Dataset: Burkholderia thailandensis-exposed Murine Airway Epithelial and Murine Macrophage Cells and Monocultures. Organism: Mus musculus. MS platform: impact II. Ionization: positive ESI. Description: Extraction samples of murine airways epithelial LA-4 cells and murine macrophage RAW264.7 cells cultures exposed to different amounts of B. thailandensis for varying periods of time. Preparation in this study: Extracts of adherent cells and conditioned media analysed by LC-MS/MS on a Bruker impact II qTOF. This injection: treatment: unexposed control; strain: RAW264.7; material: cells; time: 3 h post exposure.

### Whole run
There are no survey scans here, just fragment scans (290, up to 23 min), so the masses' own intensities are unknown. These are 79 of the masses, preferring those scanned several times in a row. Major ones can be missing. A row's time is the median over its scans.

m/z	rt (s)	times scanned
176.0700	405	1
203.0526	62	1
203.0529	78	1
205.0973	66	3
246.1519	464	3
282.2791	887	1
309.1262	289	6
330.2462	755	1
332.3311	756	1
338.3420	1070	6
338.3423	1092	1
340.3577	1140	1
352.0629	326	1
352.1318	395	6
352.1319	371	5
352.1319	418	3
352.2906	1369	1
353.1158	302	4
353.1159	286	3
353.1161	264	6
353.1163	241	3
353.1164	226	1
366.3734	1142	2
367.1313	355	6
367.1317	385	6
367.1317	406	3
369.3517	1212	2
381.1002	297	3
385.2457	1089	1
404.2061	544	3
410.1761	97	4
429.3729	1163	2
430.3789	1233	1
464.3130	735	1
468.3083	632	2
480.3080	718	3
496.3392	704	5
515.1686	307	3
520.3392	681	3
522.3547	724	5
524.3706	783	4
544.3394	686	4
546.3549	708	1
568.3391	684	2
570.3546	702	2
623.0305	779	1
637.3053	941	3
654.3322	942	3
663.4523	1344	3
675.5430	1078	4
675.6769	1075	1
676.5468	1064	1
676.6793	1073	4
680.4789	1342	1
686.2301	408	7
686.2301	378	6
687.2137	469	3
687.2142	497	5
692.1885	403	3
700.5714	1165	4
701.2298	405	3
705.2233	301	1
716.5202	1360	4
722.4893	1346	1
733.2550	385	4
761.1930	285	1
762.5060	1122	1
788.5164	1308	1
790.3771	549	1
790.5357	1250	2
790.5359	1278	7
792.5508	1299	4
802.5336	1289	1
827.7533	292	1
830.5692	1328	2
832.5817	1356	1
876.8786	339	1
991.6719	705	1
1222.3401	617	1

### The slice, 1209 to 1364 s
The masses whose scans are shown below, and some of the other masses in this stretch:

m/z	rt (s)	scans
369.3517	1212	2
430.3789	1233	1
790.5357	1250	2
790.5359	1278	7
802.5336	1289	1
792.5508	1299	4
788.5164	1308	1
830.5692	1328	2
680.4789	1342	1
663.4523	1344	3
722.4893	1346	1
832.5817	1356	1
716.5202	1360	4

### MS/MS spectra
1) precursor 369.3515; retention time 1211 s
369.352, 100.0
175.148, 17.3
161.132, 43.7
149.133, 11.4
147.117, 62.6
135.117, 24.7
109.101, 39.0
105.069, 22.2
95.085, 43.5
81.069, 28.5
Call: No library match. No confident formula. Low-mass fragments fit 109.101 C8H13+, 105.069 C8H9+, 95.085 C7H11+, 81.069 C6H9+.

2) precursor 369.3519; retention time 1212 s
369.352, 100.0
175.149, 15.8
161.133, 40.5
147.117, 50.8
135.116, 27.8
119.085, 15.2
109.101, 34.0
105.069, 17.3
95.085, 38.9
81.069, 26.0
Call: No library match. No confident formula. Low-mass fragments fit 135.116 C10H15+, 119.085 C9H11+, 109.101 C8H13+, 105.069 C8H9+, 95.085 C7H11+, 81.069 C6H9+.

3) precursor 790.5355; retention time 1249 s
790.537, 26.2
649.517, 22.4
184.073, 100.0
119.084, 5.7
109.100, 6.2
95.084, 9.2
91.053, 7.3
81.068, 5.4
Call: Precursor ion composition C45H77NO8P+; no structure assigned.
Assigned peaks: 91.053: C7H7+ | 95.084: C7H11+ | 109.100: C8H13+ | 119.084: C9H11+ | 649.517: C43H69O4+ | 790.537: C45H77NO8P+ precursor

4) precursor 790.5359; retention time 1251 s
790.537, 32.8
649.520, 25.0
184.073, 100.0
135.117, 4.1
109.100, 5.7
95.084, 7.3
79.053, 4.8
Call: Formula only (level 4): ion C45H77NO8P+; adduct uncertain.
Assigned peaks: 79.053: C6H7+ | 95.084: C7H11+ | 109.100: C8H13+ | 135.117: C10H15+ | 790.537: C45H77NO8P+ precursor

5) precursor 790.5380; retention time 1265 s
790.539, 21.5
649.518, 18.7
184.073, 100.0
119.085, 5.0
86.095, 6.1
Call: Ion formula C45H77NO8P+; adduct and structure open.

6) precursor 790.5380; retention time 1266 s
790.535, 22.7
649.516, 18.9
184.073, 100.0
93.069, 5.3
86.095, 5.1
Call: Ion formula C45H77NO8P+; adduct and structure open. (p = 0.99). Likely class: Glycerophospholipids.
Assigned peaks: 86.095: C5H12N+ | 93.069: C7H9+ | 184.073: C5H15NO4P+ | 649.516: C43H69O4+ | 790.535: C45H77NO8P+ precursor

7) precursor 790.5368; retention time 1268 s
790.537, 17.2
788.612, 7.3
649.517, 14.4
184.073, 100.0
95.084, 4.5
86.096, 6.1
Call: Ion formula C45H77NO8P+; adduct and structure open. (p = 1.00).
Assigned peaks: 86.096: C5H12N+ | 95.084: C7H11+ | 184.073: C5H15NO4P+ | 649.517: C43H69O4+ | 790.537: C45H77NO8P+ precursor

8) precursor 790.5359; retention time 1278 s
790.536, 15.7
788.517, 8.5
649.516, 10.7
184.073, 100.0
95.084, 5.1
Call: Ion formula C45H77NO8P+; adduct and structure open. (p = 0.98).
Assigned peaks: 95.084: C7H11+ | 184.073: C5H15NO4P+ | 649.516: C43H69O4+ | 790.536: C45H77NO8P+ precursor

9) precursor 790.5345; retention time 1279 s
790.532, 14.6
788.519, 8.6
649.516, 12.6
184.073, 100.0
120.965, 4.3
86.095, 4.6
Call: Ion formula probably C45H77NO8P+. (p = 0.86). Likely class: Glycerophospholipids. A better scan would help confirm this.
Assigned peaks: 86.095: C5H12N+ | 184.073: C5H15NO4P+ | 649.516: C43H69O4+ | 790.532: C45H77NO8P+ precursor

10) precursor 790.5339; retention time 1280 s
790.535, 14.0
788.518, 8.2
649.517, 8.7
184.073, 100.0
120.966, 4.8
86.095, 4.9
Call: Ion formula probably C45H77NO8P+. (p = 0.89). Likely class: Glycerophospholipids. A better scan would help confirm this.
Assigned peaks: 86.095: C5H12N+ | 184.073: C5H15NO4P+ | 649.517: C43H69O4+ | 790.535: C45H77NO8P+ precursor

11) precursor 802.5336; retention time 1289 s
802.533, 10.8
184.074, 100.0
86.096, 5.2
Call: Ion formula C44H78NNaO8P+; adduct and structure open. This ion alone may not settle the call. (p = 0.97).
Assigned peaks: 86.096: C5H12N+ | 802.533: C44H78NNaO8P+ precursor

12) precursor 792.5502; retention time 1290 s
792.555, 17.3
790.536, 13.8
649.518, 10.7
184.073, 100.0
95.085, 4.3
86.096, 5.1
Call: Ion formula probably C45H79NO8P+. A better scan would help confirm this.

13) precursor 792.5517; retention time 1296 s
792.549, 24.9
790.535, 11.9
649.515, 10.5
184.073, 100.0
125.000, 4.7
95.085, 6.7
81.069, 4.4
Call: Ion formula probably C45H79NO8P+. (p = 0.83). Likely class: Glycerophospholipids. A better scan would help confirm this.
Assigned peaks: 81.069: C6H9+ | 95.085: C7H11+ | 125.000: C2H6O4P+ | 184.073: C5H15NO4P+ | 792.549: C45H79NO8P+ precursor

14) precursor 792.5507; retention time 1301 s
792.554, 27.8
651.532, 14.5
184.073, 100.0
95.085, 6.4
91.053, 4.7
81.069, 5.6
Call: Ion formula probably C45H79NO8P+. (p = 0.88). Likely class: Glycerophospholipids. A better scan would help confirm this.
Assigned peaks: 81.069: C6H9+ | 91.053: C7H7+ | 95.085: C7H11+ | 184.073: C5H15NO4P+ | 651.532: C43H71O4+ | 792.554: C45H79NO8P+ precursor

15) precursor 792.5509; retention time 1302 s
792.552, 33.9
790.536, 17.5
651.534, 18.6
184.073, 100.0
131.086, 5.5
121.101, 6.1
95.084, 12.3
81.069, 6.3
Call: Ion formula probably C45H79NO8P+. A better scan would help confirm this.

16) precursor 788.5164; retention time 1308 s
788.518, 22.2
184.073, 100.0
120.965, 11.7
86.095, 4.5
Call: Ion formula probably C43H76NNaO8P+. This ion alone may not settle the call. (p = 0.80).
Assigned peaks: 86.095: C5H12N+ | 788.518: C43H76NNaO8P+ precursor

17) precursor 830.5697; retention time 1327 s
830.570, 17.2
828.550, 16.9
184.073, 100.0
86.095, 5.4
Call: Ion formula C48H81NO8P+; adduct and structure open. A better scan would help confirm this.

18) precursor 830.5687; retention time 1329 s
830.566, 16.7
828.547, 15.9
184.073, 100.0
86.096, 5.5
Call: Likely formula C48H80NO8P ([M+H]+, ion C48H81NO8P+). (p = 0.90). Likely class: Glycerophospholipids.
Assigned peaks: 86.096: C5H12N+ | 184.073: C5H15NO4P+ | 830.566: C48H81NO8P+ precursor

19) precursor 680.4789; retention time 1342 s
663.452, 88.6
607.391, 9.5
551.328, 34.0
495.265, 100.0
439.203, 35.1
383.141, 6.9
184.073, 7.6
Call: Ion formula C42H67NO4P+; adduct and structure open. This ion alone may not settle the call.

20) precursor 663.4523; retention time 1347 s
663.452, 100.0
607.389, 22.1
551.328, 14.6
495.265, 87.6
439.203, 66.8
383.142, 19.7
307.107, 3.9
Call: Ion formula C42H64O4P+; adduct and structure open. A better scan would help confirm this.

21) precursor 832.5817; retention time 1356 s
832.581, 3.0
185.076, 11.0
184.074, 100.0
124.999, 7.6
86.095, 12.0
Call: Ion formula C46H84NNaO8P+; adduct and structure open. This ion alone may not settle the call.

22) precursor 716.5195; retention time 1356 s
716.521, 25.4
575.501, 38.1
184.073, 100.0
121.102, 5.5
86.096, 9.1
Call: Ion formula C39H75NO8P+; adduct and structure open. A better scan would help confirm this. (p = 0.98).
Assigned peaks: 86.096: C5H12N+ | 184.073: C5H15NO4P+ | 575.501: C37H67O4+ | 716.521: C39H75NO8P+ precursor

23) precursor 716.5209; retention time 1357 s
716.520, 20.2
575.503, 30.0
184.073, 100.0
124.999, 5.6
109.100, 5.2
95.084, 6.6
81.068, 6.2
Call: Ion formula C39H75NO8P+; adduct and structure open. (p = 1.00). Likely class: Glycerophospholipids.
Assigned peaks: 81.068: C6H9+ | 95.084: C7H11+ | 109.100: C8H13+ | 124.999: C2H6O4P+ | 184.073: C5H15NO4P+ | 716.520: C39H75NO8P+ precursor

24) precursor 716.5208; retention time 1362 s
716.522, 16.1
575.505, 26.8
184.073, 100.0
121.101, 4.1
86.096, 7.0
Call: Ion formula C39H75NO8P+; adduct and structure open. A better scan would help confirm this.

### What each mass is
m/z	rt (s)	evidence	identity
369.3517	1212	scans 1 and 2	no label
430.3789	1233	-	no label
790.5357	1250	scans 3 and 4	C45H77NO8P+
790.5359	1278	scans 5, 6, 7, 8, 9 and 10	probably C45H77NO8P+
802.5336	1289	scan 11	probably C44H78NNaO8P+
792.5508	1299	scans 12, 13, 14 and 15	tentatively C45H79NO8P+
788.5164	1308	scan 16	tentatively C43H76NNaO8P+
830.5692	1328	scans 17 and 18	probably C48H80NO8P [M+H]+
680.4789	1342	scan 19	probably C42H67NO4P+
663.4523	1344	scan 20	probably C42H64O4P+
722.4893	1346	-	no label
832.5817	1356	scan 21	probably C46H84NNaO8P+
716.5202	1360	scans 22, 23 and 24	probably C39H75NO8P+